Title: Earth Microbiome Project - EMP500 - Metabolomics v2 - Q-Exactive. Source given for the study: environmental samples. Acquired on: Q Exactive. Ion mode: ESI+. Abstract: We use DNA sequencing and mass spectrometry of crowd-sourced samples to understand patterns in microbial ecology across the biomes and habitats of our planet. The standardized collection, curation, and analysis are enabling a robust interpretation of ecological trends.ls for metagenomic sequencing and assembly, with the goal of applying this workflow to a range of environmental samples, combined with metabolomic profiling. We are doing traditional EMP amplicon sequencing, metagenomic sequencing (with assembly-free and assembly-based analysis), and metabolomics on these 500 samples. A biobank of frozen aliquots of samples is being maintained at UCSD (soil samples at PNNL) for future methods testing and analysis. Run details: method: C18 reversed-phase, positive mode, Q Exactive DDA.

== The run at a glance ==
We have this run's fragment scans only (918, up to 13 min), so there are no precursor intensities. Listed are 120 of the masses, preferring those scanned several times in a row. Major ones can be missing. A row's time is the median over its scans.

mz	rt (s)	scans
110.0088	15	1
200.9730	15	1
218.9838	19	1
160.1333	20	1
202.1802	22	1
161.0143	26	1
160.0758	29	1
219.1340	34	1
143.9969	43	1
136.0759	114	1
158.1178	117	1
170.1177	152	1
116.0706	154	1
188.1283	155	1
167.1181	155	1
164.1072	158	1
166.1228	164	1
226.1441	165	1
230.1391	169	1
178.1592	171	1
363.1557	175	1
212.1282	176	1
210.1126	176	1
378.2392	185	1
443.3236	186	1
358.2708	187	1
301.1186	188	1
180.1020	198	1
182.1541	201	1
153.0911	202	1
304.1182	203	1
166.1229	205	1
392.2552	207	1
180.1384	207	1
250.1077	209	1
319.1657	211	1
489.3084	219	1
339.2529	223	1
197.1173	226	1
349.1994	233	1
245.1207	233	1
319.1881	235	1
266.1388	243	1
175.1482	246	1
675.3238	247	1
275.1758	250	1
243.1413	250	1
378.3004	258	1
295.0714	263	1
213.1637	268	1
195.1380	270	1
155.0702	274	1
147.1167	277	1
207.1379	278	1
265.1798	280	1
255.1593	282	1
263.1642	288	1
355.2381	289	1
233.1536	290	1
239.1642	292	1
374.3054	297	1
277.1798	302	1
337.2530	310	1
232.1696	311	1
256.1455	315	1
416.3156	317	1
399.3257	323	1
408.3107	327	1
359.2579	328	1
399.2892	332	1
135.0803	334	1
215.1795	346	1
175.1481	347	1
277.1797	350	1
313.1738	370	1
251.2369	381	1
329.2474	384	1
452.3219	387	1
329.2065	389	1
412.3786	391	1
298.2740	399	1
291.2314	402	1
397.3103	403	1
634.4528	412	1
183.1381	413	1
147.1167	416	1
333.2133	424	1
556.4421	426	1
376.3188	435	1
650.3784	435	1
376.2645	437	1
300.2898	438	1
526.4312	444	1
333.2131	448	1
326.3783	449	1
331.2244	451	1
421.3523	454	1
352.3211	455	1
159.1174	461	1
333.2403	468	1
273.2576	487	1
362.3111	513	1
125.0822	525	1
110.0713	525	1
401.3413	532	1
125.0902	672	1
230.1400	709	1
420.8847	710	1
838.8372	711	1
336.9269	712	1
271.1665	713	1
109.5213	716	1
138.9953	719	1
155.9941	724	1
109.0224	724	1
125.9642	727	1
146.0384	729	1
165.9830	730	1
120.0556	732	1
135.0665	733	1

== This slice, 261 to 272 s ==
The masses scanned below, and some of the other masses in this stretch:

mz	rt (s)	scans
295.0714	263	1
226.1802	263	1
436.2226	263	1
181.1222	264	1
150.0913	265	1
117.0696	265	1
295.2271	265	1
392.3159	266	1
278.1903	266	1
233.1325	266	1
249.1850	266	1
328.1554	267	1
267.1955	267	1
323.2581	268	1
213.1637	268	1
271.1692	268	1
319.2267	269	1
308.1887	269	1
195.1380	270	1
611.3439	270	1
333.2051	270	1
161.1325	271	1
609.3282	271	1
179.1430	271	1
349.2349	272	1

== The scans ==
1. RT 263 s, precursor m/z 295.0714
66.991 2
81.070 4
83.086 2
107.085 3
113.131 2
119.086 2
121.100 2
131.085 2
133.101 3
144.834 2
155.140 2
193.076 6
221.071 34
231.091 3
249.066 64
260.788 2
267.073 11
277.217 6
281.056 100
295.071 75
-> Ion formula C16H11N2O4+; adduct and structure open.
Annotated peaks: m/z 193.076 C13H9N2+; m/z 221.071 C14H9N2O+ (loss of C2H2O3); m/z 249.066 C15H9N2O2+ (loss of CH2O2); m/z 281.056 C15H9N2O4+ (loss of CH2); m/z 295.071 C16H11N2O4+ precursor

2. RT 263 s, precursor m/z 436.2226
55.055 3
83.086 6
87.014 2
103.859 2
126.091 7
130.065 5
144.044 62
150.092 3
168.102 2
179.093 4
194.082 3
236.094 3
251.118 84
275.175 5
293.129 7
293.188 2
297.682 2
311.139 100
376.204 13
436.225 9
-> Best ion formula, uncertain: C25H30N3O4+.
Annotated peaks: m/z 83.086 C6H11+; m/z 126.091 C7H12NO+; m/z 130.065 C9H8N+; m/z 144.044 C9H6NO+; m/z 251.118 C16H15N2O+; m/z 275.175 C16H23N2O2+; m/z 293.129 C18H17N2O2+; m/z 311.139 C18H19N2O3+; m/z 436.225 C25H30N3O4+ precursor

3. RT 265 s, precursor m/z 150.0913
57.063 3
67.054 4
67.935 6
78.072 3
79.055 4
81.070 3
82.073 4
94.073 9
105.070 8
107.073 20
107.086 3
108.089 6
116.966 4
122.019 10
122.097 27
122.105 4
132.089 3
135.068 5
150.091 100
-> Likely formula C9H11NO ([M+H]+, ion C9H12NO+).
Annotated peaks: m/z 67.054 C5H7+ (loss of C4H5NO); m/z 79.055 C6H7+ (loss of C3H5NO); m/z 81.070 C6H9+ (loss of C3H3NO); m/z 105.070 C8H9+ (loss of CH3NO); m/z 107.073 C7H9N+•; m/z 107.086 C8H11+ (loss of HNCO); m/z 122.097 C8H12N+ (loss of CO); m/z 135.068 C8H9NO+•; m/z 150.091 C9H12NO+ precursor
Chance of each structure for C9H11NO [M+H]+: N-(2,4-Dimethylphenyl)formamide, Cc1ccc(NC=O)c(C)c1: 0.13; none of these: 0.87

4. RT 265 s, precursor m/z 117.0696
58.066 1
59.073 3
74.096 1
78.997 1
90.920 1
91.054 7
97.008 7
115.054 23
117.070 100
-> Ion formula C9H9+; adduct and structure open.

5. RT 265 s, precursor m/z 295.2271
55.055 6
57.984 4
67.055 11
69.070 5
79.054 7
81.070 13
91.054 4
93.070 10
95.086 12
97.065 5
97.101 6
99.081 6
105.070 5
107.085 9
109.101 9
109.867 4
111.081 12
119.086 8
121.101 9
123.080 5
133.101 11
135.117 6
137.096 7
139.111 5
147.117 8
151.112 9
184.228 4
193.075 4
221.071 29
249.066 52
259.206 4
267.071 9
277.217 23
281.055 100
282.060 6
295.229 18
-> Ion formula C18H31O3+; adduct and structure open.

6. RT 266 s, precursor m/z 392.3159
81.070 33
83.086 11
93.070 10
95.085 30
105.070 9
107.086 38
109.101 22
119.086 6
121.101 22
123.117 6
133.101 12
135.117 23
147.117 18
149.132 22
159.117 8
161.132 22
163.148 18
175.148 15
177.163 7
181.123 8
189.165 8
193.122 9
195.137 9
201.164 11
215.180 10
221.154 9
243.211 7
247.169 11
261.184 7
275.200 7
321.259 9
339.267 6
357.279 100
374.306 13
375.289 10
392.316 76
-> [M+H]+ of C24H41NO3; a weak lead is CC(CCC(=O)O)C1CCC2C3C(O)CC4CC(N)CCC4(C)C3CCC12C or something close to it. Class: Steroids and steroid derivatives.
Annotated peaks: m/z 81.070 C6H9+; m/z 83.086 C6H11+; m/z 93.070 C7H9+; m/z 95.085 C7H11+; m/z 105.070 C8H9+; m/z 107.086 C8H11+; m/z 109.101 C8H13+; m/z 119.086 C9H11+; m/z 121.101 C9H13+; m/z 123.117 C9H15+; m/z 133.101 C10H13+; m/z 135.117 C10H15+; m/z 147.117 C11H15+; m/z 149.132 C11H17+; m/z 159.117 C12H15+; m/z 161.132 C12H17+; m/z 163.148 C12H19+; m/z 175.148 C13H19+; m/z 177.163 C13H21+; m/z 181.123 C11H17O2+; m/z 189.165 C14H21+; m/z 193.122 C12H17O2+; m/z 195.137 C12H19O2+; m/z 201.164 C15H21+; m/z 215.180 C16H23+; m/z 221.154 C14H21O2+; m/z 243.211 C18H27+; m/z 247.169 C16H23O2+; m/z 321.259 C24H33+; m/z 357.279 C24H37O2+ (loss of H2O + NH3); m/z 374.306 C24H40NO2+ (loss of H2O); m/z 375.289 C24H39O3+ (loss of NH3); m/z 392.316 C24H42NO3+ precursor
Chance of each structure for C24H41NO3 [M+H]+: CC(CCC(=O)O)C1CCC2C3C(O)CC4CC(N)CCC4(C)C3CCC12C: 0.11; CC(CCC(=O)O)C1CCC2C3CCC4CC(N)CCC4(C)C3CC(O)C12C: 0.08; none of these: 0.81

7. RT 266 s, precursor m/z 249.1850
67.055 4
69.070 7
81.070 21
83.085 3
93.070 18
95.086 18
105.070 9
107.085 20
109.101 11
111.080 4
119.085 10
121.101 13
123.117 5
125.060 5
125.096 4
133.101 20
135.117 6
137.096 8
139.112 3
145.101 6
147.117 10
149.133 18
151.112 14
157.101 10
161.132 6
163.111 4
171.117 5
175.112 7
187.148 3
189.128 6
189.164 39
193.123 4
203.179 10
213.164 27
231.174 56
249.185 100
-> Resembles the [M+H]+ spectrum of 1-methyl-4-(6-methylhept-5-en-2-yl)-2,3-dioxabicyclo[2.2.2]oct-5-ene (CC(C)=CCCC(C)C12C=CC(C)(CC1)OO2, m/z 237.1849); the precursor differs by +C. So [M+H]+ of C16H24O2. The scaffold is a hypothesis.
Annotated peaks: m/z 67.055 C5H7+; m/z 69.070 C5H9+; m/z 81.070 C6H9+; m/z 83.085 C6H11+; m/z 93.070 C7H9+; m/z 95.086 C7H11+; m/z 105.070 C8H9+; m/z 107.085 C8H11+; m/z 109.101 C8H13+; m/z 111.080 C7H11O+; m/z 119.085 C9H11+; m/z 121.101 C9H13+; m/z 123.117 C9H15+; m/z 125.060 C7H9O2+; m/z 125.096 C8H13O+; m/z 133.101 C10H13+; m/z 135.117 C10H15+; m/z 137.096 C9H13O+; m/z 139.112 C9H15O+; m/z 145.101 C11H13+; m/z 147.117 C11H15+; m/z 149.133 C11H17+; m/z 151.112 C10H15O+ (loss of C6H10O); m/z 161.132 C12H17+ (loss of C4H8O2); m/z 163.111 C11H15O+ (loss of C5H10O); m/z 171.117 C13H15+; m/z 175.112 C12H15O+ (loss of C4H10O); m/z 187.148 C14H19+ (loss of C2H6O2); m/z 189.164 C14H21+ (loss of C2H4O2); m/z 203.179 C15H23+ (loss of CH2O2); m/z 213.164 C16H21+ (loss of 2 H2O); m/z 231.174 C16H23O+ (loss of H2O); m/z 249.185 C16H25O2+ precursor

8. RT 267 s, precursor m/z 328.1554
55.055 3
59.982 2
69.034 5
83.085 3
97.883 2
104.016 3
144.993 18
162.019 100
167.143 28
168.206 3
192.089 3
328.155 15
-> Low-mass fragments fit 69.034 C4H5O+.

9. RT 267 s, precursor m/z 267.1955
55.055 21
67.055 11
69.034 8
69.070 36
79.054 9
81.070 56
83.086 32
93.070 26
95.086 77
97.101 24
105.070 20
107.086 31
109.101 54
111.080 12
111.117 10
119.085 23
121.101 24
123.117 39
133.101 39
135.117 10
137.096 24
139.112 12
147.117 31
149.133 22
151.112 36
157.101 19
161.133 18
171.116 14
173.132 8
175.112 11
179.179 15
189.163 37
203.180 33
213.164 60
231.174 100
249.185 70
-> Likely formula C16H26O3 ([M+H]+, ion C16H27O3+).
Annotated peaks: m/z 55.055 C4H7+; m/z 67.055 C5H7+; m/z 69.034 C4H5O+; m/z 69.070 C5H9+; m/z 79.054 C6H7+; m/z 81.070 C6H9+; m/z 83.086 C6H11+; m/z 93.070 C7H9+; m/z 95.086 C7H11+; m/z 97.101 C7H13+; m/z 105.070 C8H9+; m/z 107.086 C8H11+; m/z 109.101 C8H13+; m/z 111.080 C7H11O+; m/z 111.117 C8H15+; m/z 119.085 C9H11+; m/z 121.101 C9H13+; m/z 123.117 C9H15+; m/z 133.101 C10H13+; m/z 135.117 C10H15+; m/z 137.096 C9H13O+; m/z 139.112 C9H15O+; m/z 147.117 C11H15+; m/z 149.133 C11H17+; m/z 151.112 C10H15O+; m/z 161.133 C12H17+; m/z 171.116 C13H15+; m/z 173.132 C13H17+; m/z 179.179 C13H23+ (loss of C3H4O3); m/z 189.163 C14H21+ (loss of C2H6O3); m/z 203.180 C15H23+ (loss of CH2O2 + H2O); m/z 213.164 C16H21+ (loss of 3 H2O); m/z 231.174 C16H23O+ (loss of 2 H2O); m/z 249.185 C16H25O2+ (loss of H2O)

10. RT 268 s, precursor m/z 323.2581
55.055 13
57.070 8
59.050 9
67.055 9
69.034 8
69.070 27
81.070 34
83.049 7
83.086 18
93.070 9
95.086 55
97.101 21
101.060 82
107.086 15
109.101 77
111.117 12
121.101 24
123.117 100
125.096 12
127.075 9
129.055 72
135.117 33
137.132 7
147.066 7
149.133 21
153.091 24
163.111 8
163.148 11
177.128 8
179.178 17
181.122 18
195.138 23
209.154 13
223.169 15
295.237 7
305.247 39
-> Ion formula C20H35O3+; adduct and structure open.
Annotated peaks: m/z 55.055 C4H7+; m/z 57.070 C4H9+; m/z 59.050 C3H7O+; m/z 67.055 C5H7+; m/z 69.034 C4H5O+; m/z 69.070 C5H9+; m/z 81.070 C6H9+; m/z 83.049 C5H7O+; m/z 83.086 C6H11+; m/z 93.070 C7H9+; m/z 95.086 C7H11+; m/z 97.101 C7H13+; m/z 101.060 C5H9O2+; m/z 107.086 C8H11+; m/z 109.101 C8H13+; m/z 111.117 C8H15+; m/z 121.101 C9H13+; m/z 123.117 C9H15+; m/z 125.096 C8H13O+; m/z 127.075 C7H11O2+; m/z 129.055 C6H9O3+; m/z 135.117 C10H15+; m/z 137.132 C10H17+; m/z 149.133 C11H17+; m/z 153.091 C9H13O2+; m/z 163.111 C11H15O+; m/z 163.148 C12H19+; m/z 177.128 C12H17O+; m/z 181.122 C11H17O2+; m/z 195.138 C12H19O2+; m/z 209.154 C13H21O2+; m/z 223.169 C14H23O2+; m/z 305.247 C20H33O2+ (loss of H2O)

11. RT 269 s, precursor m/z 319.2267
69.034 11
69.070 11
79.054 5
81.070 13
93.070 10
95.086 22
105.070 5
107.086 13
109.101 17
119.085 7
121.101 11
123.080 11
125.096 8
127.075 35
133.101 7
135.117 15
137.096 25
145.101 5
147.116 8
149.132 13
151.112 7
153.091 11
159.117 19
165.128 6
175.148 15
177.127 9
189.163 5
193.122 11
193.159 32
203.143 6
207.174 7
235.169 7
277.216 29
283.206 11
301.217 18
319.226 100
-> Ion formula C20H31O3+; adduct and structure open.
Annotated peaks: m/z 69.034 C4H5O+; m/z 69.070 C5H9+; m/z 79.054 C6H7+; m/z 81.070 C6H9+; m/z 93.070 C7H9+; m/z 95.086 C7H11+; m/z 105.070 C8H9+; m/z 107.086 C8H11+; m/z 109.101 C8H13+; m/z 119.085 C9H11+; m/z 121.101 C9H13+; m/z 123.080 C8H11O+; m/z 125.096 C8H13O+; m/z 127.075 C7H11O2+; m/z 133.101 C10H13+; m/z 135.117 C10H15+; m/z 137.096 C9H13O+; m/z 145.101 C11H13+; m/z 147.116 C11H15+; m/z 149.132 C11H17+; m/z 151.112 C10H15O+; m/z 153.091 C9H13O2+; m/z 159.117 C12H15+; m/z 165.128 C11H17O+; m/z 175.148 C13H19+; m/z 177.127 C12H17O+; m/z 189.163 C14H21+; m/z 193.122 C12H17O2+; m/z 193.159 C13H21O+; m/z 203.143 C14H19O+; m/z 207.174 C14H23O+; m/z 235.169 C15H23O2+ (loss of C5H8O); m/z 277.216 C18H29O2+ (loss of C2H2O); m/z 283.206 C20H27O+ (loss of 2 H2O); m/z 301.217 C20H29O2+ (loss of H2O); m/z 319.226 C20H31O3+ precursor

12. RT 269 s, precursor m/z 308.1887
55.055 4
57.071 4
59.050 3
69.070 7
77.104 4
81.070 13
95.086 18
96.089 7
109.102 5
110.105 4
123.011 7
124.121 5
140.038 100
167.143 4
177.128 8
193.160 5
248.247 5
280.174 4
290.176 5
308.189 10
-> Ranked ion formulas (unconfirmed): C14H30NO4S+, score 0.84. The first would be C14H29NO4S as [M+H]+. If C14H30NO4S+: fragment formulas: 193.160 C13H21O+, 177.128 C12H17O+, 140.038 C3H10NO3S+, 123.011 C3H7O3S+, 109.102 C8H13+, 95.086 C7H11+, 81.070 C6H9+, 69.070 C5H9+, 55.055 C4H7+.

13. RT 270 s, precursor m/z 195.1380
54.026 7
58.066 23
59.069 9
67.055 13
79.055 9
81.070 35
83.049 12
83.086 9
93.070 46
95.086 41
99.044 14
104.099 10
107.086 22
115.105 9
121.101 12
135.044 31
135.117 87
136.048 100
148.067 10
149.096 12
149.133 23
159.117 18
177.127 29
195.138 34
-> Ion formula C12H19O2+; adduct and structure open.
Annotated peaks: m/z 67.055 C5H7+; m/z 79.055 C6H7+; m/z 81.070 C6H9+; m/z 83.049 C5H7O+; m/z 83.086 C6H11+; m/z 93.070 C7H9+; m/z 95.086 C7H11+; m/z 99.044 C5H7O2+ (loss of C7H12); m/z 107.086 C8H11+ (loss of C4H8O2); m/z 121.101 C9H13+ (loss of C3H6O2); m/z 135.117 C10H15+ (loss of C2H4O2); m/z 149.096 C10H13O+ (loss of C2H6O); m/z 149.133 C11H17+ (loss of CH2O2); m/z 159.117 C12H15+ (loss of 2 H2O); m/z 177.127 C12H17O+ (loss of H2O); m/z 195.138 C12H19O2+ precursor

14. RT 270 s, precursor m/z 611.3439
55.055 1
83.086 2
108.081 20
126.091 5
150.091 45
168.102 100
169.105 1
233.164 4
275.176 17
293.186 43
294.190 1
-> Best ion formula, uncertain: C33H47N4O7+. Class: Tetrapyrroles and derivatives. A better scan would help confirm this.
Annotated peaks: m/z 108.081 C7H10N+; m/z 126.091 C7H12NO+; m/z 150.091 C9H12NO+; m/z 168.102 C9H14NO2+; m/z 275.176 C16H23N2O2+; m/z 293.186 C16H25N2O3+

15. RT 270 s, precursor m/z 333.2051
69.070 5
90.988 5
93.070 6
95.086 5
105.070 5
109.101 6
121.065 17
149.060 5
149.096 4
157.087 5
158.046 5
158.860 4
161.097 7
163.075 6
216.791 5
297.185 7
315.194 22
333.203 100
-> Losses from the precursor: H2O to 315.194, 2 H2O to 297.185. Low-mass fragments fit 149.096 C10H13O+, 121.065 C8H9O+, 109.101 C8H13+, 105.070 C8H9+, 95.086 C7H11+, 93.070 C7H9+, 69.070 C5H9+.

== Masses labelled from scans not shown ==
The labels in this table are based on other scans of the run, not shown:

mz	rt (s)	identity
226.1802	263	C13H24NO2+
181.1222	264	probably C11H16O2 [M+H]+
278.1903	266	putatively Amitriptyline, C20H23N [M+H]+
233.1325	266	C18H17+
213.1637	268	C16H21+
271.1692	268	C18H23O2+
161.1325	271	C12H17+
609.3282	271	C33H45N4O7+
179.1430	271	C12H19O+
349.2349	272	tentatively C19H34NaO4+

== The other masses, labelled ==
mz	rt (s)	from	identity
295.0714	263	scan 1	C16H11N2O4+
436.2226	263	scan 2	tentatively C25H30N3O4+
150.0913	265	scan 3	probably C9H11NO [M+H]+
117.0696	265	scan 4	probably C9H9+
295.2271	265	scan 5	probably C18H31O3+
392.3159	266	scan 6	tentatively CC(CCC(=O)O)C1CCC2C3C(O)CC4CC(N)CCC4(C)C3CCC12C or an isomer, C24H41NO3 [M+H]+
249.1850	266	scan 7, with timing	probably [M+H-H2O]+ of the molecule that gives 267.1955 (C16H26O3)
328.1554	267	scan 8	unknown
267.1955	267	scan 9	probably C16H26O3 [M+H]+
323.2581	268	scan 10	C20H35O3+
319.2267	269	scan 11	C20H31O3+
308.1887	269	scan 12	unknown
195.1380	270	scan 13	C12H19O2+
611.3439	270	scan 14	tentatively C33H47N4O7+
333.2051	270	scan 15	unknown

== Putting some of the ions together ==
- At 267 s, 2 masses probably come from one molecule, C16H26O3: 267.1955 [M+H]+ and 249.1850 [M+H-H2O]+.